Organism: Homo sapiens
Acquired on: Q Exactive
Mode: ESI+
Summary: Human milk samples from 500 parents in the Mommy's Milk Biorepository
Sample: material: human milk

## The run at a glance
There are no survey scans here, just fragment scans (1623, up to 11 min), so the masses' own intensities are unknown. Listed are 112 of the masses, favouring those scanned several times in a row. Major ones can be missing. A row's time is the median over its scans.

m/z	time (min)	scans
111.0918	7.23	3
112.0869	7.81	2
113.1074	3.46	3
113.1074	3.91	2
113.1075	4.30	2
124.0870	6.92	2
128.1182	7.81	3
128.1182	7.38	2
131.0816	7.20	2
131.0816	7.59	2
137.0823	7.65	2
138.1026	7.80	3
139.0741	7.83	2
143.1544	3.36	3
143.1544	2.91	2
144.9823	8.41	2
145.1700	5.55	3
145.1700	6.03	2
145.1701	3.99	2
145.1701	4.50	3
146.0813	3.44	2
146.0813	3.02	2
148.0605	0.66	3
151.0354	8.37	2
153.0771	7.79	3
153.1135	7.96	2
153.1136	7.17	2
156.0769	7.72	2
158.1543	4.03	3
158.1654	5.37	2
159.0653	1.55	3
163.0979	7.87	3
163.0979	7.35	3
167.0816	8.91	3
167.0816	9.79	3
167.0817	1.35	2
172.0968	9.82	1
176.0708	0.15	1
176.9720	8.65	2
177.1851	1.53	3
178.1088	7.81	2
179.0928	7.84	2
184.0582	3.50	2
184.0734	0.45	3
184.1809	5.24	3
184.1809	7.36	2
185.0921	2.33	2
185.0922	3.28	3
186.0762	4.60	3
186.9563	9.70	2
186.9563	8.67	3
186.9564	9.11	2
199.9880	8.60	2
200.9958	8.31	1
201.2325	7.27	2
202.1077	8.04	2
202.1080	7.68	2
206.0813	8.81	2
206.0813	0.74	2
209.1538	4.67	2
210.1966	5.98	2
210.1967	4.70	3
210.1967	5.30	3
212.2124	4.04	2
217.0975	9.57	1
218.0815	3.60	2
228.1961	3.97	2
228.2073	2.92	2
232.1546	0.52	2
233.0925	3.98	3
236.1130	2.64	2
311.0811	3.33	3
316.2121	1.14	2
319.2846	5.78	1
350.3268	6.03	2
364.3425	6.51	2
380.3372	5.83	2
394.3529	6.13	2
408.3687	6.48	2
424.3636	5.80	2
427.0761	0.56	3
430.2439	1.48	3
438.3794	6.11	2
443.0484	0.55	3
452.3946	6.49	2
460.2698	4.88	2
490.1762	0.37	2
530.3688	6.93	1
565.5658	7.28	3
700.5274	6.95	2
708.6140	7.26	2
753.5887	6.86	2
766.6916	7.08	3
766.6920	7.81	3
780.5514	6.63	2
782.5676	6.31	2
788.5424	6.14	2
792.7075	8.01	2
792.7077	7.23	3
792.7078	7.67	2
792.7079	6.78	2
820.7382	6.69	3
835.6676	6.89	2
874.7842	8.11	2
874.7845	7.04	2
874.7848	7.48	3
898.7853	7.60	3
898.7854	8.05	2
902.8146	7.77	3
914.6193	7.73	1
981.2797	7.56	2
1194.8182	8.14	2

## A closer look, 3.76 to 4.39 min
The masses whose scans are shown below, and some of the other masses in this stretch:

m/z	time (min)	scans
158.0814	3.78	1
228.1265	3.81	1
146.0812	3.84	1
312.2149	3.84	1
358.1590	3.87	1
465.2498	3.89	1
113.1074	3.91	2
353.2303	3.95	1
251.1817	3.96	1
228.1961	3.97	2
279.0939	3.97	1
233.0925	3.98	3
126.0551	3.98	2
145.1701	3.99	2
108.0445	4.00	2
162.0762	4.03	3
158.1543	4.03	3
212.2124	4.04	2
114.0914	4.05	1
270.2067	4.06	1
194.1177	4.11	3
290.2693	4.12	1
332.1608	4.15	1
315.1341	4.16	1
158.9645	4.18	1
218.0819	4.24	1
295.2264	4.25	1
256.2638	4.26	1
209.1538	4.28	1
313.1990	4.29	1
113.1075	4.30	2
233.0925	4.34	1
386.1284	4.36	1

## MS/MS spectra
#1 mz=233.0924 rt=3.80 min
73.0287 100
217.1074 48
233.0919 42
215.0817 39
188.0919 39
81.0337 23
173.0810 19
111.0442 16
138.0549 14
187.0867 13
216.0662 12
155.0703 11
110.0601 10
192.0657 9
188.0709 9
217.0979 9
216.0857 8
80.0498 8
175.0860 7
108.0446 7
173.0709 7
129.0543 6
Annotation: Ion formula C12H13N2O3+; adduct and structure open. Estimated probability 0.94.
Assigned peaks:
- m/z 73.0287 C3H5O2+
- m/z 80.0498 C5H6N+
- m/z 81.0337 C5H5O+
- m/z 108.0446 C6H6NO+
- m/z 110.0601 C6H8NO+
- m/z 111.0442 C6H7O2+
- m/z 129.0543 C6H9O3+
- m/z 138.0549 C7H8NO2+
- m/z 155.0703 C8H11O3+
- m/z 173.0709 C10H9N2O+
- m/z 175.0860 C10H11N2O+
- m/z 187.0867 C11H11N2O+
- m/z 188.0709 C11H10NO2+
- m/z 192.0657 C10H10NO3+
- m/z 215.0817 C12H11N2O2+
- m/z 216.0662 C12H10NO3+
- m/z 233.0919 C12H13N2O3+ precursor

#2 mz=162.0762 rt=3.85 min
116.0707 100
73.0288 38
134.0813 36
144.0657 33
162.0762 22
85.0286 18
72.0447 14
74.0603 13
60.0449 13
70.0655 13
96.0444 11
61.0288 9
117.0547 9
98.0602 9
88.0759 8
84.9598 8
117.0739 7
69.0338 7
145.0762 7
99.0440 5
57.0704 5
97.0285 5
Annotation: Ion formula C6H12NO4+; adduct and structure open. Estimated probability 1.00.
Assigned peaks:
- m/z 57.0704 C4H9+
- m/z 60.0449 C2H6NO+
- m/z 61.0288 C2H5O2+
- m/z 69.0338 C4H5O+
- m/z 70.0655 C4H8N+
- m/z 72.0447 C3H6NO+
- m/z 73.0288 C3H5O2+
- m/z 74.0603 C3H8NO+
- m/z 85.0286 C4H5O2+
- m/z 88.0759 C4H10NO+
- m/z 96.0444 C5H6NO+
- m/z 97.0285 C5H5O2+
- m/z 98.0602 C5H8NO+
- m/z 99.0440 C5H7O2+
- m/z 116.0707 C5H10NO2+
- m/z 117.0547 C5H9O3+
- m/z 134.0813 C5H12NO3+
- m/z 144.0657 C6H10NO3+
- m/z 162.0762 C6H12NO4+ precursor

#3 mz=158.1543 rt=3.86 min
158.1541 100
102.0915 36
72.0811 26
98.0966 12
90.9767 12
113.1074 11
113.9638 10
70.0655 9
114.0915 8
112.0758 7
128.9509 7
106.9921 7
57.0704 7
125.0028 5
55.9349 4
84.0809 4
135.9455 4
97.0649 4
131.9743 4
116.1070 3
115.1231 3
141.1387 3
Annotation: Ion C9H20NO+, likely [M+H]+ of C9H19NO; structure open. Estimated probability 0.88.
Chance of each structure for C9H19NO [M+H]+:
- N-(2-methylpropyl)pentanamide, CCCCC(=O)NCC(C)C, p=0.11
- 3-methyl-N-(2-methylpropyl)butanamide, CC(C)CNC(=O)CC(C)C, p=0.08
- N,N-dibutylformamide, CCCCN(C=O)CCCC, p=0.04
- other, p=0.77
Assigned peaks:
- m/z 57.0704 C4H9+
- m/z 70.0655 C4H8N+
- m/z 72.0811 C4H10N+
- m/z 84.0809 C5H10N+
- m/z 98.0966 C6H12N+
- m/z 102.0915 C5H12NO+
- m/z 114.0915 C6H12NO+
- m/z 116.1070 C6H14NO+
- m/z 158.1541 C9H20NO+ precursor

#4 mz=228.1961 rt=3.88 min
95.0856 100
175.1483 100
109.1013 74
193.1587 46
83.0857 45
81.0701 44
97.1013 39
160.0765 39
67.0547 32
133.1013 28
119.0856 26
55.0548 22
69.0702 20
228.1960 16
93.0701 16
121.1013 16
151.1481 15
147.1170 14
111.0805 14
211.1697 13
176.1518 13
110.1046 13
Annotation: Ion formula C13H26NO2+; adduct and structure open. Estimated probability 1.00. Class: Fatty Acyls.
Assigned peaks:
- m/z 55.0548 C4H7+
- m/z 67.0547 C5H7+
- m/z 69.0702 C5H9+
- m/z 81.0701 C6H9+
- m/z 83.0857 C6H11+
- m/z 93.0701 C7H9+
- m/z 95.0856 C7H11+
- m/z 97.1013 C7H13+
- m/z 109.1013 C8H13+
- m/z 111.0805 C7H11O+
- m/z 119.0856 C9H11+
- m/z 121.1013 C9H13+
- m/z 133.1013 C10H13+
- m/z 147.1170 C11H15+
- m/z 151.1481 C11H19+
- m/z 175.1483 C13H19+
- m/z 193.1587 C13H21O+
- m/z 211.1697 C13H23O2+
- m/z 228.1960 C13H26NO2+ precursor

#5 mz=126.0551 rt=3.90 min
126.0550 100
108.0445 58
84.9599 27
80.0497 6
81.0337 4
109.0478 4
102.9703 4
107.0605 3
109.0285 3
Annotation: Ion C6H8NO2+, likely [M+H]+ of C6H7NO2; structure open. Estimated probability 0.96. Class: Phenols.
Chance of each structure for C6H7NO2 [M+H]+:
- 4-aminobenzene-1,3-diol, Nc1ccc(O)cc1O, p=0.11
- 4-Aminocatechol, Nc1ccc(O)c(O)c1, p=0.11
- 3-aminobenzene-1,2-diol, Nc1cccc(O)c1O, p=0.07
- 2-aminobenzene-1,3-diol, Nc1c(O)cccc1O, p=0.05
- aminohydroquinone, Nc1cc(O)ccc1O, p=0.04
- other, p=0.62
Assigned peaks:
- m/z 80.0497 C5H6N+
- m/z 81.0337 C5H5O+
- m/z 108.0445 C6H6NO+
- m/z 109.0285 C6H5O2+
- m/z 126.0550 C6H8NO2+ precursor

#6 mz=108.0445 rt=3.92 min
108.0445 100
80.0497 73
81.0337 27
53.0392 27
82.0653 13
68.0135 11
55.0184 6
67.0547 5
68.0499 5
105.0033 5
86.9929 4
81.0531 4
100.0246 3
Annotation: Ion formula C6H6NO+; adduct and structure open. Estimated probability 0.99.
Chance of each structure:
- 3-amino-4-hydroxycyclohexa-2,5-dien-1-one, NC1=CC(=O)C=CC1O as [M+H-H2O]+, p=0.09
- Pyridine-3-carbaldehyde, O=Cc1cccnc1 as [M+H]+, p=0.05
- other, p=0.86
Assigned peaks:
- m/z 53.0392 C4H5+
- m/z 55.0184 C3H3O+
- m/z 68.0135 C3H2NO+
- m/z 80.0497 C5H6N+
- m/z 81.0337 C5H5O+
- m/z 108.0445 C6H6NO+ precursor

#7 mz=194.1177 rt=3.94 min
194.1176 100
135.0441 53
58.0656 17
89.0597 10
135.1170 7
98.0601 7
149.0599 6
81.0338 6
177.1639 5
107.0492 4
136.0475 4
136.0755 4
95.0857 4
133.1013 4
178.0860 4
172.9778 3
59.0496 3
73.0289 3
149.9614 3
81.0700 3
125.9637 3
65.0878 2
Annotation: Ion formula C11H16NO2+; adduct and structure open. Estimated probability 0.99.
Chance of each structure:
- (3-carboxyphenyl)methyl-trimethylazanium, C[N+](C)(C)Cc1cccc(C(=O)O)c1 as [M]+, p=0.22
- (4-carboxyphenyl)methyl-trimethylazanium, C[N+](C)(C)Cc1ccc(C(=O)O)cc1 as [M]+, p=0.17
- 1,3-Benzodioxolylbutanamine, CCC(N)Cc1ccc2c(c1)OCO2 as [M+H]+, p=0.11
- C[N+](C)(C)CC(=O)c1ccc(O)cc1 as [M]+ (in silico), p=0.03
- other, p=0.47
Assigned peaks:
- m/z 58.0656 C3H8N+
- m/z 59.0496 C3H7O+
- m/z 73.0289 C3H5O2+
- m/z 81.0338 C5H5O+
- m/z 81.0700 C6H9+
- m/z 95.0857 C7H11+
- m/z 98.0601 C5H8NO+
- m/z 107.0492 C7H7O+
- m/z 133.1013 C10H13+
- m/z 135.0441 C8H7O2+
- m/z 135.1170 C10H15+
- m/z 136.0755 C8H10NO+
- m/z 149.0599 C9H9O2+
- m/z 178.0860 C10H12NO2+
- m/z 194.1176 C11H16NO2+ precursor

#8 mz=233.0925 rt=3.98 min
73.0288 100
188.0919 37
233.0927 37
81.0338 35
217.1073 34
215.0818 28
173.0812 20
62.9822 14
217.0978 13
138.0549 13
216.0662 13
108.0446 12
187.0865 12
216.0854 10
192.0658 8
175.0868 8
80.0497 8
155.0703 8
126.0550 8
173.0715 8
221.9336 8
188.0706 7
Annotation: Ion formula C12H13N2O3+; adduct and structure open. Estimated probability 0.94.
Assigned peaks:
- m/z 73.0288 C3H5O2+
- m/z 80.0497 C5H6N+
- m/z 81.0338 C5H5O+
- m/z 108.0446 C6H6NO+
- m/z 126.0550 C6H8NO2+
- m/z 138.0549 C7H8NO2+
- m/z 155.0703 C8H11O3+
- m/z 173.0715 C10H9N2O+
- m/z 175.0868 C10H11N2O+
- m/z 187.0865 C11H11N2O+
- m/z 188.0706 C11H10NO2+
- m/z 192.0658 C10H10NO3+
- m/z 215.0818 C12H11N2O2+
- m/z 216.0662 C12H10NO3+
- m/z 233.0927 C12H13N2O3+ precursor

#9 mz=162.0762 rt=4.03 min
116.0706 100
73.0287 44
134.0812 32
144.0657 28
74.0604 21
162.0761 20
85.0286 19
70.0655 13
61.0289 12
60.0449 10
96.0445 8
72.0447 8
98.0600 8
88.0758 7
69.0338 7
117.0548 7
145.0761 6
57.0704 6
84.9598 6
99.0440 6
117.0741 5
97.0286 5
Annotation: Ion formula C6H12NO4+; adduct and structure open. Estimated probability 1.00.
Assigned peaks:
- m/z 57.0704 C4H9+
- m/z 60.0449 C2H6NO+
- m/z 61.0289 C2H5O2+
- m/z 69.0338 C4H5O+
- m/z 70.0655 C4H8N+
- m/z 72.0447 C3H6NO+
- m/z 73.0287 C3H5O2+
- m/z 74.0604 C3H8NO+
- m/z 85.0286 C4H5O2+
- m/z 88.0758 C4H10NO+
- m/z 96.0445 C5H6NO+
- m/z 97.0286 C5H5O2+
- m/z 98.0600 C5H8NO+
- m/z 99.0440 C5H7O2+
- m/z 116.0706 C5H10NO2+
- m/z 117.0548 C5H9O3+
- m/z 134.0812 C5H12NO3+
- m/z 144.0657 C6H10NO3+
- m/z 162.0761 C6H12NO4+ precursor

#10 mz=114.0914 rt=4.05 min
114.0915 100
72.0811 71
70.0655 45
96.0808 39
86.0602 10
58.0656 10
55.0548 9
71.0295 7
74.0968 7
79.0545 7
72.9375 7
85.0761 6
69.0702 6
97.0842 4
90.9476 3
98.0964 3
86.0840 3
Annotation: Ion formula C6H12NO+; adduct and structure open. Estimated probability 1.00.
Assigned peaks:
- m/z 55.0548 C4H7+
- m/z 58.0656 C3H8N+
- m/z 69.0702 C5H9+
- m/z 70.0655 C4H8N+
- m/z 72.0811 C4H10N+
- m/z 79.0545 C6H7+
- m/z 86.0602 C4H8NO+
- m/z 96.0808 C6H10N+
- m/z 114.0915 C6H12NO+ precursor

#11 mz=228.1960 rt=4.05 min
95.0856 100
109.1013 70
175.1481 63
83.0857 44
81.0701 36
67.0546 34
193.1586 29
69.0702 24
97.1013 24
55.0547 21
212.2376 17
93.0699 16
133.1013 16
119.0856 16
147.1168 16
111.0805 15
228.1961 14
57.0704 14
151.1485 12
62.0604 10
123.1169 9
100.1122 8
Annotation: Ion formula C13H26NO2+; adduct and structure open. Estimated probability 1.00. Class: Fatty Acyls.
Assigned peaks:
- m/z 55.0547 C4H7+
- m/z 57.0704 C4H9+
- m/z 62.0604 C2H8NO+
- m/z 67.0546 C5H7+
- m/z 69.0702 C5H9+
- m/z 81.0701 C6H9+
- m/z 83.0857 C6H11+
- m/z 93.0699 C7H9+
- m/z 95.0856 C7H11+
- m/z 97.1013 C7H13+
- m/z 100.1122 C6H14N+
- m/z 109.1013 C8H13+
- m/z 111.0805 C7H11O+
- m/z 119.0856 C9H11+
- m/z 123.1169 C9H15+
- m/z 133.1013 C10H13+
- m/z 147.1168 C11H15+
- m/z 151.1485 C11H19+
- m/z 175.1481 C13H19+
- m/z 193.1586 C13H21O+
- m/z 228.1961 C13H26NO2+ precursor

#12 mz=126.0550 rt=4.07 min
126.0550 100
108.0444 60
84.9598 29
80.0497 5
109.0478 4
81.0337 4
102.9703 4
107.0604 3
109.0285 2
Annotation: Ion C6H8NO2+, likely [M+H]+ of C6H7NO2; structure open. Estimated probability 0.96. Class: Phenols.
Chance of each structure for C6H7NO2 [M+H]+:
- 4-aminobenzene-1,3-diol, Nc1ccc(O)cc1O, p=0.11
- 4-Aminocatechol, Nc1ccc(O)c(O)c1, p=0.11
- 3-aminobenzene-1,2-diol, Nc1cccc(O)c1O, p=0.07
- 2-aminobenzene-1,3-diol, Nc1c(O)cccc1O, p=0.05
- aminohydroquinone, Nc1cc(O)ccc1O, p=0.04
- other, p=0.62
Assigned peaks:
- m/z 80.0497 C5H6N+
- m/z 81.0337 C5H5O+
- m/z 108.0444 C6H6NO+
- m/z 109.0285 C6H5O2+
- m/z 126.0550 C6H8NO2+ precursor

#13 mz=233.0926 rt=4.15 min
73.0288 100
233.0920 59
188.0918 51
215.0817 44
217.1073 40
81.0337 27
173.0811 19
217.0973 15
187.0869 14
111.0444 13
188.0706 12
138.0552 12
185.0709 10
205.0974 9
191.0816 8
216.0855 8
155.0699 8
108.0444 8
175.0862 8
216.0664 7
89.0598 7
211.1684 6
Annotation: Ion formula C12H13N2O3+; adduct and structure open. Estimated probability 0.94.
Assigned peaks:
- m/z 73.0288 C3H5O2+
- m/z 81.0337 C5H5O+
- m/z 108.0444 C6H6NO+
- m/z 111.0444 C6H7O2+
- m/z 138.0552 C7H8NO2+
- m/z 155.0699 C8H11O3+
- m/z 175.0862 C10H11N2O+
- m/z 185.0709 C11H9N2O+
- m/z 187.0869 C11H11N2O+
- m/z 188.0706 C11H10NO2+
- m/z 191.0816 C10H11N2O2+
- m/z 205.0974 C11H13N2O2+
- m/z 215.0817 C12H11N2O2+
- m/z 216.0664 C12H10NO3+
- m/z 233.0920 C12H13N2O3+ precursor

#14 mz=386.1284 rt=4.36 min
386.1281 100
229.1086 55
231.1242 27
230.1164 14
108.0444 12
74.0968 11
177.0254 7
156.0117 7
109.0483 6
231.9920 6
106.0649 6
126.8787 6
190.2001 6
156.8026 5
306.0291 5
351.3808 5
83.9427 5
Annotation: Ion C18H20N5O3S+, likely [M+H]+ of C18H19N5O3S; structure open. Estimated probability 0.94. Class: Benzene and substituted derivatives.
Chance of each structure for C18H19N5O3S [M+H]+:
- Nc1ccc(S(=O)(=O)Nc2nc3ccccc3nc2N2CCOCC2)cc1, p=0.11
- other, p=0.89
Assigned peaks:
- m/z 74.0968 C4H12N+
- m/z 106.0649 C7H8N+
- m/z 108.0444 C6H6NO+
- m/z 156.0117 C6H6NO2S+
- m/z 177.0254 C9H7NOS+•
- m/z 229.1086 C12H13N4O+
- m/z 230.1164 C12H14N4O+•
- m/z 231.1242 C12H15N4O+
- m/z 386.1281 C18H20N5O3S+ precursor

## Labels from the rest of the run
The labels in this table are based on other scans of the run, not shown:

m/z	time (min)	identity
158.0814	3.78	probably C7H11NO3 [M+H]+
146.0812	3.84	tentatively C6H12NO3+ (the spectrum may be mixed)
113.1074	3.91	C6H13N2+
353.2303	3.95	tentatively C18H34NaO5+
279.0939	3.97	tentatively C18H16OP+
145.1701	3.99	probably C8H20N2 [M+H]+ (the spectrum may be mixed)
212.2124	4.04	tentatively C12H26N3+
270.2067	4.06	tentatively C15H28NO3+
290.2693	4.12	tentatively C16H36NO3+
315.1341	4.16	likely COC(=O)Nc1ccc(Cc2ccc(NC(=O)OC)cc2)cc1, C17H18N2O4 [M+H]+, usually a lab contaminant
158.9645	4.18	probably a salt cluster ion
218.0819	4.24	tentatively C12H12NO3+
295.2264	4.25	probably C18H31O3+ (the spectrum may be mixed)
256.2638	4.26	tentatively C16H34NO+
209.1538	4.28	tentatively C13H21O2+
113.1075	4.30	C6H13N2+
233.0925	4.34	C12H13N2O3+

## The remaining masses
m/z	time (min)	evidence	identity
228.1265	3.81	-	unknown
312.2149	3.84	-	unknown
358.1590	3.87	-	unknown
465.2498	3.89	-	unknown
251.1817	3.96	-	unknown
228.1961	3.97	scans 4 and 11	C13H26NO2+
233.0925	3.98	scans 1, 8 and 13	C12H13N2O3+
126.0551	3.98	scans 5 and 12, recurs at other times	probably C6H7NO2 [M+H]+ (perhaps background, or a peak's tail)
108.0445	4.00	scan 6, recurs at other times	C6H6NO+ (perhaps background, or a peak's tail)
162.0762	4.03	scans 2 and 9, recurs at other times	C6H12NO4+ (perhaps background, or a peak's tail)
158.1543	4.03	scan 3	probably C9H19NO [M+H]+
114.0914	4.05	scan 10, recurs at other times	C6H12NO+ (perhaps background, or a peak's tail)
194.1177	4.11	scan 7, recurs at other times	C11H16NO2+ (perhaps background, or a peak's tail)
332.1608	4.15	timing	probably [M+NH4]+ of the molecule that gives 315.1341 (likely COC(=O)Nc1ccc(Cc2ccc(NC(=O)OC)cc2)cc1), usually a lab contaminant
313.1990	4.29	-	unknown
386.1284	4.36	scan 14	probably C18H19N5O3S [M+H]+

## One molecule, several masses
- At 4.16 min, 2 masses probably come from one molecule, likely COC(=O)Nc1ccc(Cc2ccc(NC(=O)OC)cc2)cc1 (C17H18N2O4), usually a lab contaminant: 315.1341 [M+H]+ and 332.1608 [M+NH4]+.